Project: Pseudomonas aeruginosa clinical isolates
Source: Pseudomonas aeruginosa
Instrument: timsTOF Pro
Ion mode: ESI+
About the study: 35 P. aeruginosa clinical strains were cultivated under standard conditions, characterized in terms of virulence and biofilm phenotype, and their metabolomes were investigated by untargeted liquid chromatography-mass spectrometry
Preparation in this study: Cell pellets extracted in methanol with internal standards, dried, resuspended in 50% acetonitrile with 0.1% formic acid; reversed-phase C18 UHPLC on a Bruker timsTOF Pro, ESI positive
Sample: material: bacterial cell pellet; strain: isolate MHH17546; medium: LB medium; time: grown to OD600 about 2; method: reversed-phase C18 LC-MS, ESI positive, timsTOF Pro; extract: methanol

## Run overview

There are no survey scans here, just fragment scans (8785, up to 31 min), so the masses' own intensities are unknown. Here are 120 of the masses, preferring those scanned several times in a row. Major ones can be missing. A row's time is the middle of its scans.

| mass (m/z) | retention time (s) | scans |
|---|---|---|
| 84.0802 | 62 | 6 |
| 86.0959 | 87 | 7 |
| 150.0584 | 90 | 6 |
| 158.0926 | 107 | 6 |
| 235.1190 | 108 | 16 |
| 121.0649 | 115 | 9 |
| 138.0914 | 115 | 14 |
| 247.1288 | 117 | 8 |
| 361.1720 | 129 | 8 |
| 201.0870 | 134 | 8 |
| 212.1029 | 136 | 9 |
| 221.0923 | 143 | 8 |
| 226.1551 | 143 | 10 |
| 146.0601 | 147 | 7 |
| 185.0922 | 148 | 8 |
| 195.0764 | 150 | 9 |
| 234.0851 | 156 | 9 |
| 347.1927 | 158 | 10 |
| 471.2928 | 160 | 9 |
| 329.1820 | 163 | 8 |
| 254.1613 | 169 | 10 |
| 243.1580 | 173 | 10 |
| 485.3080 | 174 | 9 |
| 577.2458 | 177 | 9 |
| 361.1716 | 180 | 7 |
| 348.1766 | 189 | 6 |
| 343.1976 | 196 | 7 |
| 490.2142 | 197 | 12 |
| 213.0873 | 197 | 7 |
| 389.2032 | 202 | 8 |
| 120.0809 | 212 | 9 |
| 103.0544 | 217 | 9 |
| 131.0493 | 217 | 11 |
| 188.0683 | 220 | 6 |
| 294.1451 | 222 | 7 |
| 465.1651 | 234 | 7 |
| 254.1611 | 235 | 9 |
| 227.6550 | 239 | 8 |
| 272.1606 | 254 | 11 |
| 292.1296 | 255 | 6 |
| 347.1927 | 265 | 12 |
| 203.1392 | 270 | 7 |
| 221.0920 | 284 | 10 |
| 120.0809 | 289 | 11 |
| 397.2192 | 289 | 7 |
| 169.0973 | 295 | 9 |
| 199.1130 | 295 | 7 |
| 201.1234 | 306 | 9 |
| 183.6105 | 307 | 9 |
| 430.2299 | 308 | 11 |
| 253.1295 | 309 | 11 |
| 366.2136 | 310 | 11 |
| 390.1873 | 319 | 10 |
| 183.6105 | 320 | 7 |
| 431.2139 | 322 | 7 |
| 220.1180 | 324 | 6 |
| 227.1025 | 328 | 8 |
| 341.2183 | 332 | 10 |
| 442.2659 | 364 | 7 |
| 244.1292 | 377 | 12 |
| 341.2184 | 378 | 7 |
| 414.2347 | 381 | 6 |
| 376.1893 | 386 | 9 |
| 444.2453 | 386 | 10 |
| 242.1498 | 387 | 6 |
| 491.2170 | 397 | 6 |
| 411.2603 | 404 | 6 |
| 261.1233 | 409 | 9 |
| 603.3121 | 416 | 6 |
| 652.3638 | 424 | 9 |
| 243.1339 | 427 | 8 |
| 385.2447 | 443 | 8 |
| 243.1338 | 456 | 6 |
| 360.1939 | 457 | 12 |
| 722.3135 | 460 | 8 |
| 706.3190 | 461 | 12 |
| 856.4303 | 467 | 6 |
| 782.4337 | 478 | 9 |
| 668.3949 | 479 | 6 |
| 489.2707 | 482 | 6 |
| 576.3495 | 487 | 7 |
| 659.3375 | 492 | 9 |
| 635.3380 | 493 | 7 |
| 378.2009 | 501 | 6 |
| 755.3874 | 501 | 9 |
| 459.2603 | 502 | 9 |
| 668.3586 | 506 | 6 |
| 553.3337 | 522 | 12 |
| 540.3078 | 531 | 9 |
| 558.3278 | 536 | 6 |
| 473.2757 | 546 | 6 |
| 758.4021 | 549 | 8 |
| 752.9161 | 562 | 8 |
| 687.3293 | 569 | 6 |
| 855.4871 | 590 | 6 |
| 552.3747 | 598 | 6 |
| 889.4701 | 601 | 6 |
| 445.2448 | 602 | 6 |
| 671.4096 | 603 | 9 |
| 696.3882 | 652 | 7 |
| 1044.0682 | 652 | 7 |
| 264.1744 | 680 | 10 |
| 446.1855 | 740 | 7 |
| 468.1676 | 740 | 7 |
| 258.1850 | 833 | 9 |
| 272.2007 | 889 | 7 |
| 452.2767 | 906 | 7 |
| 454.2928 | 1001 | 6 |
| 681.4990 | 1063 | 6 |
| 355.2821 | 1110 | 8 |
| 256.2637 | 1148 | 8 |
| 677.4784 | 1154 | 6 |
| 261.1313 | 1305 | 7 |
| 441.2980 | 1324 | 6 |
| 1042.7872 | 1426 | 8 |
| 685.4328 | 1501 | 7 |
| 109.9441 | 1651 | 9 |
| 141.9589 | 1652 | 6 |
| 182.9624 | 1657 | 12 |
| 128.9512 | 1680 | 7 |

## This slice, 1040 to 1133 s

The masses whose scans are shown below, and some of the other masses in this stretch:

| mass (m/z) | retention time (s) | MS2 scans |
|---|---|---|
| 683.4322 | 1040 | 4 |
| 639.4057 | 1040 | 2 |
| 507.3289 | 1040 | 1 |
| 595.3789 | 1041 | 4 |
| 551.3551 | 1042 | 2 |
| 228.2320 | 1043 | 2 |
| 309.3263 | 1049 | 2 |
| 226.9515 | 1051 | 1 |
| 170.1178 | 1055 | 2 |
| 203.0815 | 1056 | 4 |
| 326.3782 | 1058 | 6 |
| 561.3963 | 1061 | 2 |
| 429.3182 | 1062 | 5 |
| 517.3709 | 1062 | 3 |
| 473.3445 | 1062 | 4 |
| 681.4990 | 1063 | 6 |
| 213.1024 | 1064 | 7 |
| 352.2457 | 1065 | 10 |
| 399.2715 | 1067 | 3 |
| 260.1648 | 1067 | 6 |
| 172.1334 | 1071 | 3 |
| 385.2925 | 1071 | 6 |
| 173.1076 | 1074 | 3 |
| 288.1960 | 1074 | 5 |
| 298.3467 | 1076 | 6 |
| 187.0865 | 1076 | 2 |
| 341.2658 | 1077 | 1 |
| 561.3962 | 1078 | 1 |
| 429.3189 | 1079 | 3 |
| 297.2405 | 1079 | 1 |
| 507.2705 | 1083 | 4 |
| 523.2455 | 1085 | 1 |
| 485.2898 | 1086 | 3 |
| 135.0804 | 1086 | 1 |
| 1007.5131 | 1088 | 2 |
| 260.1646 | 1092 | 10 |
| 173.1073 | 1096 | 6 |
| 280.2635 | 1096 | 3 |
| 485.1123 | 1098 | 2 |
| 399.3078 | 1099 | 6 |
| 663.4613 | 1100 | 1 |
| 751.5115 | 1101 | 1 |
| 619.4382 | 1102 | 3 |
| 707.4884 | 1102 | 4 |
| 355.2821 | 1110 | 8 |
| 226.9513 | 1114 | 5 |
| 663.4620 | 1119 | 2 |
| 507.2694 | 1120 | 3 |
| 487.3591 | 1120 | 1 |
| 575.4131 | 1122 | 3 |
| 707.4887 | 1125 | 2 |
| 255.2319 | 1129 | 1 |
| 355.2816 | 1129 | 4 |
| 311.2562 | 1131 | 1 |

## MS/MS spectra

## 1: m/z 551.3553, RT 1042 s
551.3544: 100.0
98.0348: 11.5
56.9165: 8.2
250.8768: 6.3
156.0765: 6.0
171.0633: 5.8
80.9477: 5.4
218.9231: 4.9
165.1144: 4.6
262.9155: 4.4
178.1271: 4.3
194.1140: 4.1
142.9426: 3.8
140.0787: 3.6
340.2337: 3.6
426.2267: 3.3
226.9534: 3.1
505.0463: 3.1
Low-mass fragments fit 156.0765 C6H10N3O2+, 98.0348 C3H4N3O+.

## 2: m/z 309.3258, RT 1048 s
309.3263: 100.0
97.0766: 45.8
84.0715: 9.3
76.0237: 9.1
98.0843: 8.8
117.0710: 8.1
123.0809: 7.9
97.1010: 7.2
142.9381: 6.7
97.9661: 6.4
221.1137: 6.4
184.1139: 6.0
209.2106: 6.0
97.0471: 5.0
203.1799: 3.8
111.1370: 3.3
Tentatively 2-heptadecyl-4,5-dihydro-1H-imidazole, CCCCCCCCCCCCCCCCCC1=NCCN1 or a related isomer (C20H40N2, [M+H]+).

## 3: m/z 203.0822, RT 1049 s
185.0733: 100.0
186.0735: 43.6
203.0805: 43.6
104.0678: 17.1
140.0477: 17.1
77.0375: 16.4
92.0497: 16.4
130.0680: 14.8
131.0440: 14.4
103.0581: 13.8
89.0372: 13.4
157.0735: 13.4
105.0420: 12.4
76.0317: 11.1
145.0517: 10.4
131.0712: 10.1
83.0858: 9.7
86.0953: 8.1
Ion formula probably C11H11N2O2+. This scan alone may not settle the call.

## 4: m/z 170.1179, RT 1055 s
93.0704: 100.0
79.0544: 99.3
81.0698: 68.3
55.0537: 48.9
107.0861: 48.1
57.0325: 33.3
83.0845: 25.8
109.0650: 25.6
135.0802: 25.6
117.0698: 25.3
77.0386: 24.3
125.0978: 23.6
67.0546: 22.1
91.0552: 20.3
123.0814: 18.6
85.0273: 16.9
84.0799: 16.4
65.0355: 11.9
The ion is C9H16NO2+.
Peak formulas, by exact mass:
m/z 55.0537 C4H7+
m/z 67.0546 C5H7+
m/z 77.0386 C6H5+
m/z 79.0544 C6H7+ loss of C3H9NO2
m/z 81.0698 C6H9+ loss of C3H7NO2
m/z 84.0799 C5H10N+ loss of C4H6O2
m/z 91.0552 C7H7+
m/z 93.0704 C7H9+ loss of C2H7NO2
m/z 107.0861 C8H11+ loss of CH5NO2
m/z 109.0650 C7H9O+ loss of C2H7NO
m/z 117.0698 C9H9+ loss of 2 H2O + NH3
m/z 123.0814 C8H11O+ loss of CH5NO
m/z 135.0802 C9H11O+ loss of H2O + NH3

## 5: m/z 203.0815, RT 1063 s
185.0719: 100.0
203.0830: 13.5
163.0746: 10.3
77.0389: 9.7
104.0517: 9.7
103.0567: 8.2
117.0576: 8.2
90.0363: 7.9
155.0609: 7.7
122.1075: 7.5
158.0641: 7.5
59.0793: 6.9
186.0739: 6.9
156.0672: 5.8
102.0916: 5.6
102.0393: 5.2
[M+H]+ of C11H10N2O2, probably Vasicinone, O=c1c2ccccc2nc2n1CCC2O. Likely class: Diazanaphthalenes. This scan alone may not settle the call.
Chance of each structure for C11H10N2O2 [M+H]+:
Vasicinone, O=c1c2ccccc2nc2n1CCC2O 83%
something else 17%
Peak formulas, by exact mass:
m/z 77.0389 C6H5+ phenyl
m/z 155.0609 C10H7N2+ loss of CH4O2
m/z 163.0746 C10H11O2+ loss of CN2
m/z 185.0719 C11H9N2O+ loss of H2O
m/z 203.0830 precursor

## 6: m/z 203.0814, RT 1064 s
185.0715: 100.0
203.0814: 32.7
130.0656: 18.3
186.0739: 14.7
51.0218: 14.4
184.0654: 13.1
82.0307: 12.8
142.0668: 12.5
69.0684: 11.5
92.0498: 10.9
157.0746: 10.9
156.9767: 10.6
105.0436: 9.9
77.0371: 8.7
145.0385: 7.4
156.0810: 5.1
Tentatively Vasicinone, O=c1c2ccccc2nc2n1CCC2O (C11H10N2O2, [M+H]+). This scan alone may not settle the call.
Chance of each structure for C11H10N2O2 [M+H]+:
Vasicinone, O=c1c2ccccc2nc2n1CCC2O 66%
something else 34%
Peak formulas, by exact mass:
m/z 92.0498 C6H6N+
m/z 130.0656 C9H8N+ loss of C2H3NO2
m/z 185.0715 C11H9N2O+ loss of H2O
m/z 203.0814 precursor

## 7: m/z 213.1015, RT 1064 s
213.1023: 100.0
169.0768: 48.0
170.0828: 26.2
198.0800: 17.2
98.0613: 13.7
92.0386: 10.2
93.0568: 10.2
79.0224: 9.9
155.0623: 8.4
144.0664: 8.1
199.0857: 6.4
The ion is C13H13N2O+. This scan alone may not settle the call.

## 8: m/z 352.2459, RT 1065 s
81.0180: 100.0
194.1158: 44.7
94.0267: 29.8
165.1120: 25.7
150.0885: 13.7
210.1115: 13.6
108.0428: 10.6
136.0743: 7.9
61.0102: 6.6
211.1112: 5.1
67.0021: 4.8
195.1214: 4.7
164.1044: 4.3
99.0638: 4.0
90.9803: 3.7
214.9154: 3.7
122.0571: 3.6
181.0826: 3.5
Ion C18H35NNaO4+, likely [M+Na]+ of C18H35NO4; structure open.
Chance of each structure for C18H35NO4 [M+Na]+:
CCCCCCCCC1OOC(CCCCCCCC(N)=O)O1 (in silico) 19%
something else 81%
Peak formulas, by exact mass:
m/z 94.0267 C3H5NNaO+
m/z 108.0428 C4H7NNaO+
m/z 136.0743 C6H11NNaO+
m/z 150.0885 C7H13NNaO+
m/z 164.1044 C8H15NNaO+
m/z 165.1120 C7H17O4+
m/z 194.1158 C9H17NNaO2+

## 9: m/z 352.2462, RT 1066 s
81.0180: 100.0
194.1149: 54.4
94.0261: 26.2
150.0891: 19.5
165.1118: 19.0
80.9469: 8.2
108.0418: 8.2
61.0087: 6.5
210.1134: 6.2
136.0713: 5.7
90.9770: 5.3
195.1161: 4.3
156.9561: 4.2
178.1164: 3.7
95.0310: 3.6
Ion C18H35NNaO4+, likely [M+Na]+ of C18H35NO4; structure open.
Chance of each structure for C18H35NO4 [M+Na]+:
CCCCCCCCC1OOC(CCCCCCCC(N)=O)O1 (in silico) 19%
something else 81%
Peak formulas, by exact mass:
m/z 94.0261 C3H5NNaO+
m/z 108.0418 C4H7NNaO+
m/z 150.0891 C7H13NNaO+
m/z 165.1118 C7H17O4+
m/z 194.1149 C9H17NNaO2+

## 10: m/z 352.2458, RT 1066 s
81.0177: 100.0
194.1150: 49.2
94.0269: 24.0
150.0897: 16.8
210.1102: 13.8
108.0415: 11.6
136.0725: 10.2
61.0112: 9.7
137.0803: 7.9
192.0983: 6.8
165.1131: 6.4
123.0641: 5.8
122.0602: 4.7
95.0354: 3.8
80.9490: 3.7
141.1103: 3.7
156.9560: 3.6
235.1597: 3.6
Ion C18H35NNaO4+, likely [M+Na]+ of C18H35NO4; structure open.
Chance of each structure for C18H35NO4 [M+Na]+:
CCCCCCCCC1OOC(CCCCCCCC(N)=O)O1 (in silico) 19%
something else 81%
Peak formulas, by exact mass:
m/z 94.0269 C3H5NNaO+
m/z 108.0415 C4H7NNaO+
m/z 122.0602 C7H8NO+
m/z 136.0725 C6H11NNaO+
m/z 137.0803 C5H13O4+
m/z 150.0897 C7H13NNaO+
m/z 165.1131 C7H17O4+
m/z 194.1150 C9H17NNaO2+
m/z 210.1102 C9H17NNaO3+

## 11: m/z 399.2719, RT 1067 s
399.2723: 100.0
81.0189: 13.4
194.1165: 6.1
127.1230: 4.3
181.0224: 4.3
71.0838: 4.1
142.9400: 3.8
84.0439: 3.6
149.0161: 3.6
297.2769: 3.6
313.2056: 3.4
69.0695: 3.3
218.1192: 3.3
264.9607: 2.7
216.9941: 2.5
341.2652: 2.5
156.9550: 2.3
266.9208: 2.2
Low-mass fragments fit 127.1230 C7H15N2+, 84.0439 C4H6NO+, 69.0695 C5H9+. Possible markers: 84.0439 (glutamate or glutamine fragment).

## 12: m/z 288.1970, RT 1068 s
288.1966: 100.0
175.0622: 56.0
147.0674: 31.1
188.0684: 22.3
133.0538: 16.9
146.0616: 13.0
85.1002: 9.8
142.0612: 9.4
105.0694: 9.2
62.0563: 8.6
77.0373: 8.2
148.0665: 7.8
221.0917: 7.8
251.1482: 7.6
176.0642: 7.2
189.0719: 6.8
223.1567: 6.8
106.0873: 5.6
Ion formula probably C18H26NO2+. This scan alone may not settle the call.

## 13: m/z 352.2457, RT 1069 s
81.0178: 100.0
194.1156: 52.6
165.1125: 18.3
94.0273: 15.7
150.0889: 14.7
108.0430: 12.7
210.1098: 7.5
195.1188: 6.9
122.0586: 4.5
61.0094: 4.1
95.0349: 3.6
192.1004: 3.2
Ion C18H35NNaO4+, likely [M+Na]+ of C18H35NO4; structure open.
Chance of each structure for C18H35NO4 [M+Na]+:
CCCCCCCCC1OOC(CCCCCCCC(N)=O)O1 (in silico) 19%
something else 81%
Peak formulas, by exact mass:
m/z 94.0273 C3H5NNaO+
m/z 122.0586 C5H9NNaO+
m/z 150.0889 C7H13NNaO+
m/z 165.1125 C7H17O4+
m/z 194.1156 C9H17NNaO2+
m/z 210.1098 C9H17NNaO3+

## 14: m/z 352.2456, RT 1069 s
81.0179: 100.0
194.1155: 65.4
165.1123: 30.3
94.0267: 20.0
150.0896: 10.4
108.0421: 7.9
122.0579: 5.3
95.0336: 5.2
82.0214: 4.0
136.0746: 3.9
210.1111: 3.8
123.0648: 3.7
Ion C18H35NNaO4+, likely [M+Na]+ of C18H35NO4; structure open.
Chance of each structure for C18H35NO4 [M+Na]+:
CCCCCCCCC1OOC(CCCCCCCC(N)=O)O1 (in silico) 19%
something else 81%
Peak formulas, by exact mass:
m/z 94.0267 C3H5NNaO+
m/z 95.0336 C2H7O4+
m/z 108.0421 C4H7NNaO+
m/z 122.0579 C5H9NNaO+
m/z 150.0896 C7H13NNaO+
m/z 165.1123 C7H17O4+
m/z 194.1155 C9H17NNaO2+

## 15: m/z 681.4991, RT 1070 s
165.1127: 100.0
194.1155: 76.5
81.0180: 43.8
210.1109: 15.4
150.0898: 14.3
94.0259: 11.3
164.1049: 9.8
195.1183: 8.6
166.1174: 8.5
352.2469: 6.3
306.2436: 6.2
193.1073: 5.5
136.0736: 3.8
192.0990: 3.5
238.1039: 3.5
Ion formula probably C36H70N2NaO8+. This ion alone may not settle the call.
Peak formulas, by exact mass:
m/z 94.0259 C3H5NNaO+
m/z 150.0898 C7H13NNaO+
m/z 164.1049 C8H15NNaO+
m/z 165.1127 C7H17O4+
m/z 193.1073 C8H17O5+
m/z 194.1155 C9H17NNaO2+
m/z 210.1109 C9H17NNaO3+
m/z 306.2436 C19H32NO2+

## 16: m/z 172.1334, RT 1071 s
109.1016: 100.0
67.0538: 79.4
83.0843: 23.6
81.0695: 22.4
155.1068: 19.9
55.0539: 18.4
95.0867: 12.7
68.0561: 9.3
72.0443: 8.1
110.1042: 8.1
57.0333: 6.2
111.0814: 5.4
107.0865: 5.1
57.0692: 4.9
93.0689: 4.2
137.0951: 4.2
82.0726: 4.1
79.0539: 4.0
The ion is C9H18NO2+.
Peak formulas, by exact mass:
m/z 55.0539 C4H7+
m/z 57.0333 C3H5O+
m/z 57.0692 C4H9+
m/z 67.0538 C5H7+
m/z 79.0539 C6H7+
m/z 81.0695 C6H9+ loss of C3H9NO2
m/z 93.0689 C7H9+
m/z 107.0865 C8H11+
m/z 109.1016 C8H13+ loss of CH5NO2
m/z 111.0814 C7H11O+ loss of C2H7NO
m/z 155.1068 C9H15O2+ loss of NH3

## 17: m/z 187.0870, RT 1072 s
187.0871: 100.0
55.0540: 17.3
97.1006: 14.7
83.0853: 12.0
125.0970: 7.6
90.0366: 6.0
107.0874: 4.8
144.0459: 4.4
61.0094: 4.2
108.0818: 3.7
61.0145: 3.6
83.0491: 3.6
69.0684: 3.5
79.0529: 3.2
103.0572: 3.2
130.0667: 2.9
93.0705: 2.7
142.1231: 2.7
Ion formula probably C11H11N2O+. This scan alone may not settle the call.

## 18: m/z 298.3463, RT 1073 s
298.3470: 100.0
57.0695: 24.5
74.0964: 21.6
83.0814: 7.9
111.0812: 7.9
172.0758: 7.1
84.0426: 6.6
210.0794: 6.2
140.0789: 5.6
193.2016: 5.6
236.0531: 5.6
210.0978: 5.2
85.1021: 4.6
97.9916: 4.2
The ion is C20H44N+.

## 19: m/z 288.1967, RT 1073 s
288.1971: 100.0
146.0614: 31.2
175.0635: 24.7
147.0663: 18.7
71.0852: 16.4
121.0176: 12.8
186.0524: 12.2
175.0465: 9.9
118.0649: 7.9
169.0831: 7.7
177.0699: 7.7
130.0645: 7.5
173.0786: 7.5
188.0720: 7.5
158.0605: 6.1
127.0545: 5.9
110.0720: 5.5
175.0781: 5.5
The ion is C18H26NO2+. This scan alone may not settle the call.

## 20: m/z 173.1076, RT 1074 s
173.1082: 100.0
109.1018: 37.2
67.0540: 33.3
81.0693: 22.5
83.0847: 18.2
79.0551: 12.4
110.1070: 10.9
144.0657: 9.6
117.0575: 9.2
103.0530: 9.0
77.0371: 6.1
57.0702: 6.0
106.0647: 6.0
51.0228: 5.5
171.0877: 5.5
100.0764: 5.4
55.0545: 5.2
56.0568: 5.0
Ion formula probably C11H13N2+.

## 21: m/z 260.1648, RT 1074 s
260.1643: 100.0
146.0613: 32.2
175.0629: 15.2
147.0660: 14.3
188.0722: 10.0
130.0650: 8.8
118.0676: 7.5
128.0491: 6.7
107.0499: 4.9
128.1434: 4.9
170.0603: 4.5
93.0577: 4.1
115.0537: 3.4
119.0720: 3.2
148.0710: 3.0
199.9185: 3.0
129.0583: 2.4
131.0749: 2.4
The ion is C16H22NO2+. This scan alone may not settle the call.

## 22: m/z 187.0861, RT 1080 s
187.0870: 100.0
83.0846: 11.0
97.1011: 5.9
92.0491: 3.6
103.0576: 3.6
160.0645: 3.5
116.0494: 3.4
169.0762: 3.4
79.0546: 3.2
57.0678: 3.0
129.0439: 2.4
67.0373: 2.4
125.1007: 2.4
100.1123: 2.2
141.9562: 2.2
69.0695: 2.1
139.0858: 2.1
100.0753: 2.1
Ion formula probably C11H11N2O+. This scan alone may not settle the call.

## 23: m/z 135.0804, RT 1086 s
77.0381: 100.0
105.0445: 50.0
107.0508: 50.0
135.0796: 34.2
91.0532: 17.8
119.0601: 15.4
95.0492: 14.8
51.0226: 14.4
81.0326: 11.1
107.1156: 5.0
Ion formula probably C9H11O+. May be an in-source fragment.
Peak formulas, by exact mass:
m/z 51.0226 C4H3+ loss of C5H8O
m/z 77.0381 C6H5+ loss of C3H6O
m/z 81.0326 C5H5O+ loss of C4H6
m/z 95.0492 C6H7O+ loss of C3H4
m/z 135.0796 precursor

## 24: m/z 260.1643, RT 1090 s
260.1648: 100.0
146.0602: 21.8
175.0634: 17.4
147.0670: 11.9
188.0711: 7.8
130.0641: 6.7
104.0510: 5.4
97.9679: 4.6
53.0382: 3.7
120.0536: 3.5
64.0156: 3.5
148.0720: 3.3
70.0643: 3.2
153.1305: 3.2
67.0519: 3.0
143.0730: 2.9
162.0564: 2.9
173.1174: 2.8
Tentatively 2-heptyl-3-hydroxy-4(1H)-Quinolone, CCCCCCCc1nc2ccccc2c(O)c1O (C16H21NO2, [M+H]+). This scan alone may not settle the call.
Chance of each structure for C16H21NO2 [M+H]+:
2-heptyl-3-hydroxy-4(1H)-Quinolone, CCCCCCCc1nc2ccccc2c(O)c1O 53%
something else 47%
Peak formulas, by exact mass:
m/z 53.0382 C4H5+
m/z 70.0643 C4H8N+
m/z 143.0730 C10H9N+•
m/z 146.0602 C9H8NO+
m/z 147.0670 C9H9NO+•
m/z 175.0634 C10H9NO2+•
m/z 188.0711 C11H10NO2+ loss of C5H12
m/z 260.1648 precursor

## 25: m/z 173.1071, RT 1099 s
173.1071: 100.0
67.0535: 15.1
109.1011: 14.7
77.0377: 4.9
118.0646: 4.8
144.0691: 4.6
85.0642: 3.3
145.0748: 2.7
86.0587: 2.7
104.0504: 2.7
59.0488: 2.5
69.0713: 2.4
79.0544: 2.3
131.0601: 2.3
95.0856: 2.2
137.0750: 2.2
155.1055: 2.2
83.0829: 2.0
Ion formula probably C11H13N2+. This scan alone may not settle the call.

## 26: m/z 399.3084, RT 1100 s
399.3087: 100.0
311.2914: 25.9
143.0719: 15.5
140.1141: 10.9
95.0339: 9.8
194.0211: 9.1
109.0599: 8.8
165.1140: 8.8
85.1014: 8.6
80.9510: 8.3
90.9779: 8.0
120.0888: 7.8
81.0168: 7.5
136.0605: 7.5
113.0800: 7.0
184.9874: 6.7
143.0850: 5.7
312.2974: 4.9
Low-mass fragments fit 143.0850 C11H11+, 85.1014 C6H13+.

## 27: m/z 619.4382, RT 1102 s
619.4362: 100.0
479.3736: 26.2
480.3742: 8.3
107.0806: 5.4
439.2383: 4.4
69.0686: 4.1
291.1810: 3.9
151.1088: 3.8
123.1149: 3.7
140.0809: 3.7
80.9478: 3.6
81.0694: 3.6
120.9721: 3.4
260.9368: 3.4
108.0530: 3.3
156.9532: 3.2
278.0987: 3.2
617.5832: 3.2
Ion formula probably C40H59O5+. This scan alone may not settle the call.

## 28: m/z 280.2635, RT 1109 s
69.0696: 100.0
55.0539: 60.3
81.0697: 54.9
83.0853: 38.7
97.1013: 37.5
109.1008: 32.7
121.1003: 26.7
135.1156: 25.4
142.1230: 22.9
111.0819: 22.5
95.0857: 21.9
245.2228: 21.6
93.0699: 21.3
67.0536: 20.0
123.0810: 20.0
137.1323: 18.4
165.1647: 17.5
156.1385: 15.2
A weak lead: FA 18:2 amide, C18H33NO, [M+H]+.
Peak formulas, by exact mass:
m/z 55.0539 C4H7+
m/z 67.0536 C5H7+
m/z 69.0696 C5H9+
m/z 81.0697 C6H9+
m/z 83.0853 C6H11+
m/z 93.0699 C7H9+
m/z 95.0857 C7H11+
m/z 97.1013 C7H13+
m/z 109.1008 C8H13+
m/z 121.1003 C9H13+
m/z 123.0810 C8H11O+
m/z 137.1323 C10H17+
m/z 142.1230 C8H16NO+
m/z 156.1385 C9H18NO+
m/z 165.1647 C12H21+

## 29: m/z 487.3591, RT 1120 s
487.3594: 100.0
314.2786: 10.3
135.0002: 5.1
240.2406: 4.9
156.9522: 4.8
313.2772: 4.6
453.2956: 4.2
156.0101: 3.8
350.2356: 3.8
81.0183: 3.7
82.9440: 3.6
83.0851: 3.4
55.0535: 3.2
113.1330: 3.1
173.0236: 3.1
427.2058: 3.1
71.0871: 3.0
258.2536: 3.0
Low-mass fragments fit 113.1330 C8H17+, 83.0851 C6H11+.

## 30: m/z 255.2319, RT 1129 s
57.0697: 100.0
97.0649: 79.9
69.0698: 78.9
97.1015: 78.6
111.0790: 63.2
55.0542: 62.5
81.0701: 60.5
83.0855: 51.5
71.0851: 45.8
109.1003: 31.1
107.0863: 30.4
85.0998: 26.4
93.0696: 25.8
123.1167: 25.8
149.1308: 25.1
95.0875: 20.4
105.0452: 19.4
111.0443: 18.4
The ion is C16H31O2+. Likely class: Fatty Acyls.
Peak formulas, by exact mass:
m/z 55.0542 C4H7+
m/z 57.0697 C4H9+
m/z 69.0698 C5H9+
m/z 71.0851 C5H11+
m/z 81.0701 C6H9+
m/z 83.0855 C6H11+
m/z 93.0696 C7H9+
m/z 97.0649 C6H9O+
m/z 97.1015 C7H13+
m/z 107.0863 C8H11+
m/z 109.1003 C8H13+
m/z 123.1167 C9H15+

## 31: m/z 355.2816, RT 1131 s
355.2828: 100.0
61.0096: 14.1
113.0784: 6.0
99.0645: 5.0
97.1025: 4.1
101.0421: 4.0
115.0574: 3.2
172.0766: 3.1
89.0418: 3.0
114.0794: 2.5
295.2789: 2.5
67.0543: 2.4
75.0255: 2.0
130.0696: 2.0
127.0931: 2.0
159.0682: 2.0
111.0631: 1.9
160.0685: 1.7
Low-mass fragments fit 67.0543 C5H7+.

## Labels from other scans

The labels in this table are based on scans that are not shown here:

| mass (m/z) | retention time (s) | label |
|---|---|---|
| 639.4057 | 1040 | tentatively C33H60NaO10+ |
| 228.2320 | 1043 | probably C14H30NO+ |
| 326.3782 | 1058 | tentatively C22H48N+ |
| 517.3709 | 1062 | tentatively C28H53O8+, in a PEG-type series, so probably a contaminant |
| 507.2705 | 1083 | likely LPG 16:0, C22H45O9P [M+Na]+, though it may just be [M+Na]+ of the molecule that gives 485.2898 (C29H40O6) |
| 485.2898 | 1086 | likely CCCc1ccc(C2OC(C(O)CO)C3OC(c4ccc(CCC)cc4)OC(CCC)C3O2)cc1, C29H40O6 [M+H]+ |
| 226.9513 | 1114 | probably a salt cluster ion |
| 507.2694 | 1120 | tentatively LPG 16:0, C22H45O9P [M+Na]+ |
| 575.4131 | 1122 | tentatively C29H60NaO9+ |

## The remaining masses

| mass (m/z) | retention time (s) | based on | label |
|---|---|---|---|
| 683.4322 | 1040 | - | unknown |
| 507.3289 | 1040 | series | probably a PEG-type polymer or detergent, one of a series 44.026 Da apart in neutral mass |
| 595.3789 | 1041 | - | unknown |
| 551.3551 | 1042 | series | probably a PEG-type polymer or detergent, one of a series 44.026 Da apart in neutral mass |
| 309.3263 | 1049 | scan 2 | tentatively 2-heptadecyl-4,5-dihydro-1H-imidazole or an isomer, C20H40N2 [M+H]+, usually a lab contaminant |
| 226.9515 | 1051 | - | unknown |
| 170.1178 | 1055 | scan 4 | C9H16NO2+ |
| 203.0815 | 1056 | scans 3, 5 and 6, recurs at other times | likely Vasicinone, C11H10N2O2 [M+H]+ (perhaps background, or a peak's tail) |
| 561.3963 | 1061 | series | probably a PEG-type polymer or detergent, one of a series 44.026 Da apart in neutral mass |
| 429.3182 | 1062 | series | probably a PEG-type polymer or detergent, one of a series 44.026 Da apart in neutral mass |
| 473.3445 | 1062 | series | probably a PEG-type polymer or detergent, one of a series 44.026 Da apart in neutral mass |
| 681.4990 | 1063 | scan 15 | tentatively C36H70N2NaO8+ |
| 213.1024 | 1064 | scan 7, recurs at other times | probably C13H13N2O+ (perhaps background, or a peak's tail) |
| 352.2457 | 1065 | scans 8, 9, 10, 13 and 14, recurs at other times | probably C18H35NO4 [M+Na]+ (perhaps background, or a peak's tail) |
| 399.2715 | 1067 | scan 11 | unknown |
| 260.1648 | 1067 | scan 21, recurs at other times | probably C16H22NO2+ (perhaps background, or a peak's tail) |
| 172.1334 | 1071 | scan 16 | C9H18NO2+ |
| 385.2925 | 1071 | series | probably a PEG-type polymer or detergent, one of a series 44.026 Da apart in neutral mass |
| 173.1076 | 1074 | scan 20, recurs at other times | tentatively C11H13N2+ (perhaps background, or a peak's tail) |
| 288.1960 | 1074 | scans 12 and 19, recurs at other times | tentatively C18H26NO2+ (perhaps background, or a peak's tail) |
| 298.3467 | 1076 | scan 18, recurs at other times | probably C20H44N+ (perhaps background, or a peak's tail) |
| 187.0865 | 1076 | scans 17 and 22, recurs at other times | tentatively C11H11N2O+ (perhaps background, or a peak's tail) |
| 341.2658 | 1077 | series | probably a PEG-type polymer or detergent, one of a series 44.026 Da apart in neutral mass |
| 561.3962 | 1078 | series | probably a PEG-type polymer or detergent, one of a series 44.026 Da apart in neutral mass |
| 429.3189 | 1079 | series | probably a PEG-type polymer or detergent, one of a series 44.026 Da apart in neutral mass |
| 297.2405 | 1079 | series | probably a PEG-type polymer or detergent, one of a series 44.026 Da apart in neutral mass |
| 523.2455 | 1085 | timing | probably [M+K]+ of the molecule that gives 485.2898 (C29H40O6) |
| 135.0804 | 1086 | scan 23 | tentatively C9H11O+ |
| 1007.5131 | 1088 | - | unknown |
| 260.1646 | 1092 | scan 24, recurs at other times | tentatively 2-heptyl-3-hydroxy-4(1H)-Quinolone, C16H21NO2 [M+H]+ (perhaps background, or a peak's tail) |
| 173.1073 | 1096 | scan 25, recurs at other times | tentatively C11H13N2+ (perhaps background, or a peak's tail) |
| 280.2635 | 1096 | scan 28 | tentatively FA 18:2 amide, C18H33NO [M+H]+ |
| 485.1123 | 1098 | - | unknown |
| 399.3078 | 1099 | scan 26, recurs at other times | unknown (perhaps background, or a peak's tail) |
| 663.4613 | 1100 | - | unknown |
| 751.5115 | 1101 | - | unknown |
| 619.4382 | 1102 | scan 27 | tentatively C40H59O5+ |
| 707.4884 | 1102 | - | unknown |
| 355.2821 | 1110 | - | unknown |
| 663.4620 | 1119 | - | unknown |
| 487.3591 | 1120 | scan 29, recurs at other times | unknown (perhaps background, or a peak's tail) |
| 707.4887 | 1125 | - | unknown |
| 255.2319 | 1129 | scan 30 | C16H31O2+ |
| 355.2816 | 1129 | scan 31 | unknown |
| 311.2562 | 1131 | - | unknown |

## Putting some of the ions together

- At 1086 s, 2 masses probably come from one molecule, likely CCCc1ccc(C2OC(C(O)CO)C3OC(c4ccc(CCC)cc4)OC(CCC)C3O2)cc1 (C29H40O6): 485.2898 [M+H]+ and 523.2455 [M+K]+.